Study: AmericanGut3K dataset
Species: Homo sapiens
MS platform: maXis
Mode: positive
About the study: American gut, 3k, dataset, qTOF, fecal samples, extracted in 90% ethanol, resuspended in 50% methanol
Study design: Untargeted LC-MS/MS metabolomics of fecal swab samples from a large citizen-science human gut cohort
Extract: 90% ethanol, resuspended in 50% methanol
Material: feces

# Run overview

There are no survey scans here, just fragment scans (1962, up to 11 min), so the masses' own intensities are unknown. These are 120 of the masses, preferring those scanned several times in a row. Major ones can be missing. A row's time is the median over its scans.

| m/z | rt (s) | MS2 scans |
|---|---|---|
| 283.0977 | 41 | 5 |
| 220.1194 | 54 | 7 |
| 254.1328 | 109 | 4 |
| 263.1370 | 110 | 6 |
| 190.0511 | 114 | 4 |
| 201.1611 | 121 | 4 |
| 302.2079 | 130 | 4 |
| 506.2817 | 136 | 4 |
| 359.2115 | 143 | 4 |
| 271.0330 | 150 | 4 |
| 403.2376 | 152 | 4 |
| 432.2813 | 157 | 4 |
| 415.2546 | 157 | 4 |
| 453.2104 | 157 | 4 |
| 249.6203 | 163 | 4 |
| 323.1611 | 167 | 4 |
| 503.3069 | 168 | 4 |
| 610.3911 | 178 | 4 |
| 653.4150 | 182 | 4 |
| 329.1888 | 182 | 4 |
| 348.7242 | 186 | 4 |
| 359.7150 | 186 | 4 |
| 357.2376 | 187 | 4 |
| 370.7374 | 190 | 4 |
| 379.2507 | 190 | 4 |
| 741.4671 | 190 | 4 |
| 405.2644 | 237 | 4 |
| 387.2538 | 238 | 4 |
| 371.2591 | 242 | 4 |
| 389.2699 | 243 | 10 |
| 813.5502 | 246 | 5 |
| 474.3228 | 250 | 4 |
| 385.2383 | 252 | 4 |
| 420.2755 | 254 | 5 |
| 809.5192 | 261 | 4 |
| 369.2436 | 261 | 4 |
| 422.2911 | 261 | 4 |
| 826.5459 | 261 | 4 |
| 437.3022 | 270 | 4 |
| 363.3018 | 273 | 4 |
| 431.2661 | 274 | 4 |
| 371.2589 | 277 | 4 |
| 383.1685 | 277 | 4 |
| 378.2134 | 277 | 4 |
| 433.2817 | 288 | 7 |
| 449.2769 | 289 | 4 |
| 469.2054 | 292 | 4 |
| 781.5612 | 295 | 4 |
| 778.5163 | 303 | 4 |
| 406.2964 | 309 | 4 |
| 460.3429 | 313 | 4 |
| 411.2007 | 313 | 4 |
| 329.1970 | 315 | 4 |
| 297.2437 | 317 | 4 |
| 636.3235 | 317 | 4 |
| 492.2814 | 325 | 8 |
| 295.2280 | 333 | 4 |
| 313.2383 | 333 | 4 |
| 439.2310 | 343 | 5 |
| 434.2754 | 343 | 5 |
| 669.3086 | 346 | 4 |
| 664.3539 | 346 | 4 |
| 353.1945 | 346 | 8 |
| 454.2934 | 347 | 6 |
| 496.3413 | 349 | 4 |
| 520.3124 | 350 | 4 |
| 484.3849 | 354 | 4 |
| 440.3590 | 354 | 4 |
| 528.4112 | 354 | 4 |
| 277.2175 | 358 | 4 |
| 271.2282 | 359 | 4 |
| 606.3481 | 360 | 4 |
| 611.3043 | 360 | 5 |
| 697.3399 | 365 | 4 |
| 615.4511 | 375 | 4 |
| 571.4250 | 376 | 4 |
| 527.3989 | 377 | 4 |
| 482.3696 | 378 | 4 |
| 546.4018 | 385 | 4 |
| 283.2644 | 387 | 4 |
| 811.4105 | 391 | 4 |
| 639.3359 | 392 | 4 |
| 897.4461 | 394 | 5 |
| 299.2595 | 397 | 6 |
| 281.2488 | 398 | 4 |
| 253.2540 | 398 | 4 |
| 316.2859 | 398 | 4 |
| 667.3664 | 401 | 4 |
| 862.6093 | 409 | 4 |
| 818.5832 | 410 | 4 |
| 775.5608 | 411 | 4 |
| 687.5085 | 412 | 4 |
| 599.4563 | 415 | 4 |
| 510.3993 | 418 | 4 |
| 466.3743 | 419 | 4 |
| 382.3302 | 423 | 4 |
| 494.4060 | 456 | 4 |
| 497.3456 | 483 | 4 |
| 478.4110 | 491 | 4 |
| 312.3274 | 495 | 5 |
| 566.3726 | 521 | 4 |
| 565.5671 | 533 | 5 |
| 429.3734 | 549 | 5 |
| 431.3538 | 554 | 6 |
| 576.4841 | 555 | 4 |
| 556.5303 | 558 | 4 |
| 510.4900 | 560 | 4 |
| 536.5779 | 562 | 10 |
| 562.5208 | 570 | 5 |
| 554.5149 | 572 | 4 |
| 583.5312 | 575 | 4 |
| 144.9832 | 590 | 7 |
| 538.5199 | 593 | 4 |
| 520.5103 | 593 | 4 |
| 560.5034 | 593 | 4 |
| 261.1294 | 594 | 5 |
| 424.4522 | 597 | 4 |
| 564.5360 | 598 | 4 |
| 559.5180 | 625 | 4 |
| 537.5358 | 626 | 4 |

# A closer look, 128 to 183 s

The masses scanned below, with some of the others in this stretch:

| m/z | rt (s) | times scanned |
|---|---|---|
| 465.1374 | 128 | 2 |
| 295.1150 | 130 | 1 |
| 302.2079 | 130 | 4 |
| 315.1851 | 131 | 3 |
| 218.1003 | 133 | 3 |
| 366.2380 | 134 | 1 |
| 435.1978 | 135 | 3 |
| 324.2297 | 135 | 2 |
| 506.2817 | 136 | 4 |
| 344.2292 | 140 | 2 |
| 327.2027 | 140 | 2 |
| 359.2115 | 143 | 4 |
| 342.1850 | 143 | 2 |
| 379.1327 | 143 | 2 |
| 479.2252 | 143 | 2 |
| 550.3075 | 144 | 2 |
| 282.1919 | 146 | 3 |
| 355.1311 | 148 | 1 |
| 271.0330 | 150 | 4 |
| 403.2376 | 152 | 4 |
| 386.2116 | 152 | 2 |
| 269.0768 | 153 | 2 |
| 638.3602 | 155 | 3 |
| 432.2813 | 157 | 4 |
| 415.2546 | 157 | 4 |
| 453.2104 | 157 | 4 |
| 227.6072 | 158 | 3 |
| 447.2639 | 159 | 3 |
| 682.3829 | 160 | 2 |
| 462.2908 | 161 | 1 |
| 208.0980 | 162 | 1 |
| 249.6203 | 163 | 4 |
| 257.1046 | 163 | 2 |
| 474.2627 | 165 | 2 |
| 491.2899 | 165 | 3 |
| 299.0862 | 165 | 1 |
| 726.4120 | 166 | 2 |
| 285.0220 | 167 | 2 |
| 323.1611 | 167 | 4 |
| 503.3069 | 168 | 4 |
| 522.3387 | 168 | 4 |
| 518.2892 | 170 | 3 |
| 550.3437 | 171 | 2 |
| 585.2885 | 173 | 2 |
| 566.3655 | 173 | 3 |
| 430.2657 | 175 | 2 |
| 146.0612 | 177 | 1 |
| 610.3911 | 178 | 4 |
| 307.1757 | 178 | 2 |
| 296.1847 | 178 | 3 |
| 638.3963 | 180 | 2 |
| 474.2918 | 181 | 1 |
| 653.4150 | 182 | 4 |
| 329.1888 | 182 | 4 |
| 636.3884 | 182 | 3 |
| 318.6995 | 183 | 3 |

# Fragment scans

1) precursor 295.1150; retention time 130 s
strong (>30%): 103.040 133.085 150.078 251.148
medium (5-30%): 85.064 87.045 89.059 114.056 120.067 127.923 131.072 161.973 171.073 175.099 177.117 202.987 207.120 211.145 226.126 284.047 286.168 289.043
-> By mass alone: 114.056 C5H8NO2+, 103.040 C4H7O3+, 89.059 C4H9O2+, 87.045 C4H7O2+. Formula: undetermined. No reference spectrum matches.

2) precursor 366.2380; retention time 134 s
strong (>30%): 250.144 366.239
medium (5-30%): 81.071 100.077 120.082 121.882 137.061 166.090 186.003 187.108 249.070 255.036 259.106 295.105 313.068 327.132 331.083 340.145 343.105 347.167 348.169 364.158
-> By mass alone: 120.082 C8H10N+, 100.077 C5H10NO+, 81.071 C6H9+. Formula: undetermined. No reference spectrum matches.

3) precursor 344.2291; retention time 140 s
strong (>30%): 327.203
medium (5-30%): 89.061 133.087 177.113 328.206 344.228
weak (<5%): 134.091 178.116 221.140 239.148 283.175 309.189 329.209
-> C14H30O8, seen as [M+NH4]+; assigned to heptaethylene glycol, OCCOCCOCCOCCOCCOCCOCCO.
Structure candidates for C14H30O8 [M+NH4]+, most likely first:
- heptaethylene glycol, OCCOCCOCCOCCOCCOCCOCCO (97%)
- not listed (3%)
Peaks:
- m/z 344.228 C14H34NO8+ (precursor)
- m/z 327.203 C14H31O8+
- m/z 177.113 C8H17O4+ (piece *CCOCCOCCOCCO)
- m/z 89.061 C4H9O2+ (piece *CCOCCO)

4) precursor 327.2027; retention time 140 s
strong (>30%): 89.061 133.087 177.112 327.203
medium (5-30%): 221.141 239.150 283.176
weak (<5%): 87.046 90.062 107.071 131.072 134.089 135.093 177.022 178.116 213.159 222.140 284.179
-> Appears at about the same time as scan 3, and together they fit one molecule, C14H30O8, as [M+NH4]+ there and [M+H]+ here. The ion is then C14H31O8+.
Peaks:
- m/z 327.203 C14H31O8+ (precursor)
- m/z 283.176 C12H27O7+
- m/z 239.150 C10H23O6+
- m/z 221.141 C10H21O5+
- m/z 177.112 C8H17O4+
- m/z 89.061 C4H9O2+

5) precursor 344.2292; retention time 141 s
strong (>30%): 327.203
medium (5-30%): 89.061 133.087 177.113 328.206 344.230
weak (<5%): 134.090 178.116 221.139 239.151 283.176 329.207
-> C14H30O8, seen as [M+NH4]+; assigned to heptaethylene glycol, OCCOCCOCCOCCOCCOCCOCCO. Likely class: Organooxygen compounds.
Structure candidates for C14H30O8 [M+NH4]+, most likely first:
- heptaethylene glycol, OCCOCCOCCOCCOCCOCCOCCO (97%)
- not listed (3%)
Peaks:
- m/z 344.230 C14H34NO8+ (precursor)
- m/z 327.203 C14H31O8+
- m/z 177.113 C8H17O4+ (piece *CCOCCOCCOCCO)
- m/z 89.061 C4H9O2+ (piece *CCOCCO)

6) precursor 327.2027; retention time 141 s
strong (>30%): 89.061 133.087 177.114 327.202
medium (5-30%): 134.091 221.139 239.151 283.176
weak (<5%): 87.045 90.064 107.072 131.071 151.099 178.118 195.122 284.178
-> Comes out with scan 3, and together they fit one molecule, C14H30O8, as [M+NH4]+ there and [M+H]+ here. That would make the ion C14H31O8+.
Peaks:
- m/z 327.202 C14H31O8+ (precursor)
- m/z 283.176 C12H27O7+
- m/z 239.151 C10H23O6+
- m/z 221.139 C10H21O5+
- m/z 177.114 C8H17O4+
- m/z 89.061 C4H9O2+

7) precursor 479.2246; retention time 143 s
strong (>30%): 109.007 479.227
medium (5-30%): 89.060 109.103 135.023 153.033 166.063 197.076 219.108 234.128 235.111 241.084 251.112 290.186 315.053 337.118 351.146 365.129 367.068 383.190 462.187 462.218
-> By mass alone: 109.103 C8H13+, 89.060 C4H9O2+. Formula: undetermined. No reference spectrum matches.

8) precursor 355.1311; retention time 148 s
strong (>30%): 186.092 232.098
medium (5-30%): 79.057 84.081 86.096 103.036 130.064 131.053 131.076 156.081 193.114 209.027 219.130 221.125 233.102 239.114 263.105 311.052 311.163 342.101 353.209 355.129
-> Ion formula probably C19H19N2O5+. A better scan would help confirm this.
Structure candidates for C19H19N2O5 [M]+, most likely first:
- O=C(C=Cc1ccccc1)NC(CC[n+]1cccc(C(=O)O)c1)C(=O)O (in silico) (13%)
- not listed (87%)
Peaks:
- m/z 355.129 C19H19N2O5+ (precursor)
- m/z 263.105 C13H15N2O4+
- m/z 232.098 C13H14NO3+
- m/z 186.092 C12H12NO+
- m/z 156.081 C11H10N+
- m/z 86.096 C5H12N+
- m/z 84.081 C5H10N+

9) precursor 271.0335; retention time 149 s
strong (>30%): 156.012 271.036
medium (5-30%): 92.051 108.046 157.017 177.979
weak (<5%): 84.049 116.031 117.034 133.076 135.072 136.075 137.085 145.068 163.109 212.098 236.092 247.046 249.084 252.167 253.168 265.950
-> C9H10N4O2S2, [M+H]+: sulfamethizole or an isomer (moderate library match). Cc1nnc(NS(=O)(=O)c2ccc(N)cc2)s1.
Peaks:
- m/z 271.036 C9H11N4O2S2+ (precursor)
- m/z 156.012 C6H6NO2S+
- m/z 108.046 C6H6NO+
- m/z 92.051 C6H6N+

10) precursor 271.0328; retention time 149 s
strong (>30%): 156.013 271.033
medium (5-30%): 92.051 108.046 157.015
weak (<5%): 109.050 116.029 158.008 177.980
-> Level 2: sulfamethizole | C9H10N4O2S2 | [M+H]+ | Cc1nnc(NS(=O)(=O)c2ccc(N)cc2)s1. Belongs to Benzenoids / Benzene and substituted derivatives.
Peaks:
- m/z 271.033 C9H11N4O2S2+ (precursor)
- m/z 156.013 C6H6NO2S+ (piece *S(=O)(=O)c1ccc(N)cc1)
- m/z 116.029 C3H6N3S+
- m/z 108.046 C6H6NO+
- m/z 92.051 C6H6N+ (piece *c1ccc(N)cc1)

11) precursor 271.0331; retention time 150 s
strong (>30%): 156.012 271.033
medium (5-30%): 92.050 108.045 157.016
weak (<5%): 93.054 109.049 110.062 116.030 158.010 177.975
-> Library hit: sulfamethizole; C9H10N4O2S2; [M+H]+; Cc1nnc(NS(=O)(=O)c2ccc(N)cc2)s1.
Peaks:
- m/z 271.033 C9H11N4O2S2+ (precursor)
- m/z 158.010 C6H8NS2+
- m/z 156.012 C6H6NO2S+ (piece *S(=O)(=O)c1ccc(N)cc1)
- m/z 108.045 C6H6NO+
- m/z 92.050 C6H6N+ (piece *c1ccc(N)cc1)

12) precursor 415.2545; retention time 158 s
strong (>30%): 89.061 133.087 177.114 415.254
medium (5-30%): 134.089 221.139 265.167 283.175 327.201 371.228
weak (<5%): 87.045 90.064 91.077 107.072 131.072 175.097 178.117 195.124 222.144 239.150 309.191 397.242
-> Putatively Nonaethylene glycol (C18H38O10, [M+H]+): OCCOCCOCCOCCOCCOCCOCCOCCOCCO.
Peaks:
- m/z 415.254 C18H39O10+ (precursor)
- m/z 371.228 C16H35O9+
- m/z 327.201 C14H31O8+ (piece *OCCOCCOCCOCCOCCOCCOCCO)
- m/z 309.191 C14H29O7+ (piece *CCOCCOCCOCCOCCOCCOCCO)
- m/z 283.175 C12H27O7+ (piece *OCCOCCOCCOCCOCCOCCO)
- m/z 265.167 C12H25O6+ (piece *CCOCCOCCOCCOCCOCCO)
- m/z 239.150 C10H23O6+ (piece *OCCOCCOCCOCCOCCO)
- m/z 221.139 C10H21O5+ (piece *CCOCCOCCOCCOCCO)
- m/z 195.124 C8H19O5+ (piece *OCCOCCOCCOCCO)
- m/z 177.114 C8H17O4+ (piece *CCOCCOCCOCCO)
- m/z 175.097 C8H15O4+
- m/z 131.072 C6H11O3+
- m/z 107.072 C4H11O3+ (piece *OCCOCCO)
- m/z 91.077 C4H11O2+ (piece *CCOCCO)
- m/z 89.061 C4H9O2+ (piece *CCOCCO)
- m/z 87.045 C4H7O2+

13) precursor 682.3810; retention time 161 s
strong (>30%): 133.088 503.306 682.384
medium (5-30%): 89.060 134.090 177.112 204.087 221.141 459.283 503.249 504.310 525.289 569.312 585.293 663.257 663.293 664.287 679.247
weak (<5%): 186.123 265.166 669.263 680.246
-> Ion formula C28H60NO17+; adduct and structure open.
Peaks:
- m/z 682.384 C28H60NO17+ (precursor)
- m/z 503.306 C22H47O12+
- m/z 459.283 C20H43O11+
- m/z 265.166 C12H25O6+
- m/z 221.141 C10H21O5+
- m/z 204.087 C8H14NO5+
- m/z 177.112 C8H17O4+
- m/z 89.060 C4H9O2+

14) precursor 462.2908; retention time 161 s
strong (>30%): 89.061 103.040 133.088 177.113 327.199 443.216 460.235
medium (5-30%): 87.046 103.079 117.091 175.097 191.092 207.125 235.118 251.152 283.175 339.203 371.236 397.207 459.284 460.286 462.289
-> Ion formula C19H44NO11+; adduct and structure open.
Peaks:
- m/z 283.175 C12H27O7+
- m/z 251.152 C11H23O6+
- m/z 235.118 C10H19O6+
- m/z 207.125 C9H19O5+
- m/z 191.092 C8H15O5+
- m/z 177.113 C8H17O4+
- m/z 175.097 C8H15O4+
- m/z 117.091 C6H13O2+
- m/z 103.040 C4H7O3+
- m/z 89.061 C4H9O2+
- m/z 87.046 C4H7O2+

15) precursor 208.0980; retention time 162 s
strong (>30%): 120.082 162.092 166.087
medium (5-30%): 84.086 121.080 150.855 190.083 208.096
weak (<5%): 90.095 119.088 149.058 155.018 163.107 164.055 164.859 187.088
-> N-acetylphenylalanine, C11H13NO3, [M+H]+, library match (level 2). SMILES c1ccccc1CC(NC(C)=O)C(=O)O A positional isomer or stereoisomer could give the same spectrum. Class: Carboxylic acids and derivatives.
Peaks:
- m/z 208.096 C11H14NO3+ (precursor)
- m/z 166.087 C9H12NO2+
- m/z 162.092 C10H12NO+
- m/z 120.082 C8H10N+ phenylalanine immonium

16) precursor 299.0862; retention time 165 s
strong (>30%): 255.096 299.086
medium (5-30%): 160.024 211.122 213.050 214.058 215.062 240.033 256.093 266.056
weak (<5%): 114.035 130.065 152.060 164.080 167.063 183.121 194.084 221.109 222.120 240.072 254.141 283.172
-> Ion formula probably C16H15N2O2S+. A better scan would help confirm this.
Peaks:
- m/z 299.086 C16H15N2O2S+ (precursor)
- m/z 255.096 C15H15N2S+
- m/z 221.109 C15H13N2+
- m/z 213.050 C12H9N2S+
- m/z 167.063 C11H7N2+
- m/z 160.024 C9H6NS+
- m/z 130.065 C9H8N+

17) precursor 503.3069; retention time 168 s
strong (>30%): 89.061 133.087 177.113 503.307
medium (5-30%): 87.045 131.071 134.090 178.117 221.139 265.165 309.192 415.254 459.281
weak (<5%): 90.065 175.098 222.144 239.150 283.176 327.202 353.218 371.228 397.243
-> [M+H]+, C22H46O12, OCCOCCOCCOCCOCCOCCOCCOCCOCCOCCOCCO, undecaethylene glycol [level 2]. Belongs to Organooxygen compounds.
Peaks:
- m/z 503.307 C22H47O12+ (precursor)
- m/z 459.281 C20H43O11+
- m/z 327.202 C14H31O8+ (piece *OCCOCCOCCOCCOCCOCCOCCO)
- m/z 283.176 C12H27O7+ (piece *OCCOCCOCCOCCOCCOCCO)
- m/z 265.165 C12H25O6+ (piece *CCOCCOCCOCCOCCOCCO)
- m/z 239.150 C10H23O6+ (piece *OCCOCCOCCOCCOCCO)
- m/z 221.139 C10H21O5+ (piece *CCOCCOCCOCCOCCO)
- m/z 177.113 C8H17O4+ (piece *CCOCCOCCOCCO)
- m/z 175.098 C8H15O4+
- m/z 131.071 C6H11O3+
- m/z 89.061 C4H9O2+ (piece *CCOCCO)
- m/z 87.045 C4H7O2+

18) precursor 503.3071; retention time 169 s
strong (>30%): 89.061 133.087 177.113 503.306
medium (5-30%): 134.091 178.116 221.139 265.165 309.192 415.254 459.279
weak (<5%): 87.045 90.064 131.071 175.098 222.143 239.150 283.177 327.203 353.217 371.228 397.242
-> Neutral formula C22H46O12 ([M+H]+); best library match undecaethylene glycol, SMILES OCCOCCOCCOCCOCCOCCOCCOCCOCCOCCOCCO. Class: Organic oxygen compounds > Organooxygen compounds.
Peaks:
- m/z 503.306 C22H47O12+ (precursor)
- m/z 327.203 C14H31O8+ (piece *OCCOCCOCCOCCOCCOCCOCCO)
- m/z 283.177 C12H27O7+ (piece *OCCOCCOCCOCCOCCOCCO)
- m/z 265.165 C12H25O6+ (piece *CCOCCOCCOCCOCCOCCO)
- m/z 239.150 C10H23O6+ (piece *OCCOCCOCCOCCOCCO)
- m/z 221.139 C10H21O5+ (piece *CCOCCOCCOCCOCCO)
- m/z 177.113 C8H17O4+ (piece *CCOCCOCCOCCO)
- m/z 175.098 C8H15O4+
- m/z 131.071 C6H11O3+
- m/z 89.061 C4H9O2+ (piece *CCOCCO)
- m/z 87.045 C4H7O2+

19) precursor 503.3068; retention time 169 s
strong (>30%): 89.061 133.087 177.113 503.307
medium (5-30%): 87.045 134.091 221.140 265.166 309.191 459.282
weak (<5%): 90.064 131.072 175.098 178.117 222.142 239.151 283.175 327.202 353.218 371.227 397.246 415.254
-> Neutral formula C22H46O12 ([M+H]+); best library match undecaethylene glycol, SMILES OCCOCCOCCOCCOCCOCCOCCOCCOCCOCCOCCO. Compound class: Organic oxygen compounds > Organooxygen compounds.
Peaks:
- m/z 503.307 C22H47O12+ (precursor)
- m/z 459.282 C20H43O11+
- m/z 327.202 C14H31O8+ (piece *OCCOCCOCCOCCOCCOCCOCCO)
- m/z 283.175 C12H27O7+ (piece *OCCOCCOCCOCCOCCOCCO)
- m/z 265.166 C12H25O6+ (piece *CCOCCOCCOCCOCCOCCO)
- m/z 239.151 C10H23O6+ (piece *OCCOCCOCCOCCOCCO)
- m/z 221.140 C10H21O5+ (piece *CCOCCOCCOCCOCCO)
- m/z 177.113 C8H17O4+ (piece *CCOCCOCCOCCO)
- m/z 175.098 C8H15O4+
- m/z 131.072 C6H11O3+
- m/z 89.061 C4H9O2+ (piece *CCOCCO)
- m/z 87.045 C4H7O2+

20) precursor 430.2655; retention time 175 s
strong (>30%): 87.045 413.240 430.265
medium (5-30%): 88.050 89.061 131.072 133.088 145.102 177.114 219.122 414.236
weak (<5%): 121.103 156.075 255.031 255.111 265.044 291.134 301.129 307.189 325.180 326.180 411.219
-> Likely formula C18H36O10 ([M+NH4]+, ion C18H40NO10+).
Structure candidates for C18H36O10 [M+NH4]+, most likely first:
- CC(=O)OCCOCCOCCOCCOCCOCCOCCOCCO (in silico) (20%)
- not listed (80%)
Peaks:
- m/z 430.265 C18H40NO10+ (precursor)
- m/z 414.236 C17H36NO10+
- m/z 413.240 C18H37O10+
- m/z 255.111 C9H19O8+
- m/z 219.122 C10H19O5+
- m/z 177.114 C8H17O4+
- m/z 145.102 C11H13+
- m/z 131.072 C6H11O3+
- m/z 121.103 C9H13+
- m/z 89.061 C4H9O2+
- m/z 87.045 C4H7O2+

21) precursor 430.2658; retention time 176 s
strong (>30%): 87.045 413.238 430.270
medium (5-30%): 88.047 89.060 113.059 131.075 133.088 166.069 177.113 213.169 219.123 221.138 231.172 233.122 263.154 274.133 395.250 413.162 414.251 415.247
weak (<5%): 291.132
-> Likely formula C18H36O10 ([M+NH4]+, ion C18H40NO10+).
Structure candidates for C18H36O10 [M+NH4]+, most likely first:
- CC(=O)OCCOCCOCCOCCOCCOCCOCCOCCO (in silico) (20%)
- not listed (80%)
Peaks:
- m/z 430.270 C18H40NO10+ (precursor)
- m/z 413.238 C18H37O10+
- m/z 221.138 C10H21O5+
- m/z 219.123 C10H19O5+
- m/z 177.113 C8H17O4+
- m/z 113.059 C6H9O2+
- m/z 89.060 C4H9O2+
- m/z 87.045 C4H7O2+

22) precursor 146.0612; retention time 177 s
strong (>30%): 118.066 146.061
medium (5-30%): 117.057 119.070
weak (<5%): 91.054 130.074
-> Ion formula C9H8NO+; adduct and structure open.
Peaks:
- m/z 146.061 C9H8NO+ (precursor)
- m/z 118.066 C8H8N+
- m/z 91.054 C7H7+

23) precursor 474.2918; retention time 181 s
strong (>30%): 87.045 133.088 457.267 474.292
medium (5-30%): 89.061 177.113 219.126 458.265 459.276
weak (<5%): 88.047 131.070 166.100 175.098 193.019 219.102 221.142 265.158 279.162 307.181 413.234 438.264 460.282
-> Likely formula C20H40O11 ([M+NH4]+, ion C20H44NO11+). Likely class: Organooxygen compounds.
Structure candidates for C20H40O11 [M+NH4]+, most likely first:
- CC(=O)OCCOCCOCCOCCOCCOCCOCCOCCOCCO (in silico) (20%)
- not listed (80%)
Peaks:
- m/z 474.292 C20H44NO11+ (precursor)
- m/z 458.265 C19H40NO11+
- m/z 457.267 C20H41O11+
- m/z 219.126 C10H19O5+
- m/z 177.113 C8H17O4+
- m/z 89.061 C4H9O2+
- m/z 87.045 C4H7O2+

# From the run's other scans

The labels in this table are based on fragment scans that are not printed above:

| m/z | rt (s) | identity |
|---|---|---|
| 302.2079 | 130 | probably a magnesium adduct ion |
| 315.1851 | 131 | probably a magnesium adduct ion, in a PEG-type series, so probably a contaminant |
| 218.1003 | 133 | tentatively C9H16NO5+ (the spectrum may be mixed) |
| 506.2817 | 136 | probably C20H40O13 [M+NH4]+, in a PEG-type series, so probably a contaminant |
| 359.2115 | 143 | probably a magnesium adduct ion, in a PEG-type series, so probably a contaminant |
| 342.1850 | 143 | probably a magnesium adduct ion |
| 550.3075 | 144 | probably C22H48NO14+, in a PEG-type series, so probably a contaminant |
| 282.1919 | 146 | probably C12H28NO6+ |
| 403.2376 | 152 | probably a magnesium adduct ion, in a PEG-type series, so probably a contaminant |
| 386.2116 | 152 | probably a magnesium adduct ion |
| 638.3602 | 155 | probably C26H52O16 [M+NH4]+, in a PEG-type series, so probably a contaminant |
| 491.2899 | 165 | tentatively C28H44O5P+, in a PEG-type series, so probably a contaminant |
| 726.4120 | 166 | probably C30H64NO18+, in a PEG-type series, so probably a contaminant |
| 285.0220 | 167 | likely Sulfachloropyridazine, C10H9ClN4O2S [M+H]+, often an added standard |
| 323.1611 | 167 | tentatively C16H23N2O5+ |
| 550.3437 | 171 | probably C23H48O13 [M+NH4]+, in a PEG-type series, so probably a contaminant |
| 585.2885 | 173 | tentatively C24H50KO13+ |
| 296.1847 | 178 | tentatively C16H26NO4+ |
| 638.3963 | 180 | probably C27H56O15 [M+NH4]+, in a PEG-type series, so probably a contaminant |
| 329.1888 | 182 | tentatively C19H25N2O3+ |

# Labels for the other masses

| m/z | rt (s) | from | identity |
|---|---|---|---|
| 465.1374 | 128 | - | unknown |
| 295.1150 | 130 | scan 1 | unknown |
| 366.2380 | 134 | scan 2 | unknown |
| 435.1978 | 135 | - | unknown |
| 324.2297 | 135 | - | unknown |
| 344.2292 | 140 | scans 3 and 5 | heptaethylene glycol, C14H30O8 [M+NH4]+, usually a lab contaminant |
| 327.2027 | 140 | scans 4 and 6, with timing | probably [M+H]+ of the molecule that gives 344.2292 (heptaethylene glycol), usually a lab contaminant |
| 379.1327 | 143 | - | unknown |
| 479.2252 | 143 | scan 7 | unknown |
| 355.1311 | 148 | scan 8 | tentatively C19H19N2O5+ |
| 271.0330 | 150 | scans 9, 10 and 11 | putatively sulfamethizole, C9H10N4O2S2 [M+H]+, often an added standard |
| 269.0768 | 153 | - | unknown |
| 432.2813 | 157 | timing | probably [M+NH4]+ of the molecule that gives 415.2546 (putatively Nonaethylene glycol), usually a lab contaminant |
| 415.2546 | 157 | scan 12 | putatively Nonaethylene glycol, C18H38O10 [M+H]+, usually a lab contaminant |
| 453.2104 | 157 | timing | probably [M+K]+ of the molecule that gives 415.2546 (putatively Nonaethylene glycol), usually a lab contaminant |
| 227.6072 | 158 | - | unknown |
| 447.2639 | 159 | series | probably an ethoxylated polymer, in a series 44.026 Da apart in neutral mass |
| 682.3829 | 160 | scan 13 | C28H60NO17+, in a PEG-type series, so probably a contaminant |
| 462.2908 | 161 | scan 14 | C19H44NO11+, in a PEG-type series, so probably a contaminant |
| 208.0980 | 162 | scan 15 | putatively N-acetylphenylalanine, C11H13NO3 [M+H]+ |
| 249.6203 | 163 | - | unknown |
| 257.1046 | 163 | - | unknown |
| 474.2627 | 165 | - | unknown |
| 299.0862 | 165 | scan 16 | tentatively C16H15N2O2S+ |
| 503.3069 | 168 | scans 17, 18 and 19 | putatively undecaethylene glycol, C22H46O12 [M+H]+, usually a lab contaminant |
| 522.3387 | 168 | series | probably an ethoxylated polymer, in a series 44.026 Da apart in neutral mass |
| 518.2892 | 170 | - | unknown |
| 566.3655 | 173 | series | probably an ethoxylated polymer, in a series 44.026 Da apart in neutral mass |
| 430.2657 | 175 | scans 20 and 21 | probably C18H36O10 [M+NH4]+ |
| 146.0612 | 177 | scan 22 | C9H8NO+ |
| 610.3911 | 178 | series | probably an ethoxylated polymer, in a series 44.026 Da apart in neutral mass |
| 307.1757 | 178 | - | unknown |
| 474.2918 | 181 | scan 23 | probably C20H40O11 [M+NH4]+ |
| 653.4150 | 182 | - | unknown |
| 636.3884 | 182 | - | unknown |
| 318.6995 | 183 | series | probably an ethoxylated polymer, in a series 44.026 Da apart in neutral mass |

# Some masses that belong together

- At 140 s, 2 masses probably come from one molecule, heptaethylene glycol (C14H30O8), usually a lab contaminant: 344.2292 [M+NH4]+ and 327.2027 [M+H]+.
- At 157 s, 3 masses probably come from one molecule, putatively Nonaethylene glycol (C18H38O10), usually a lab contaminant: 415.2546 [M+H]+, 432.2813 [M+NH4]+ and 453.2104 [M+K]+.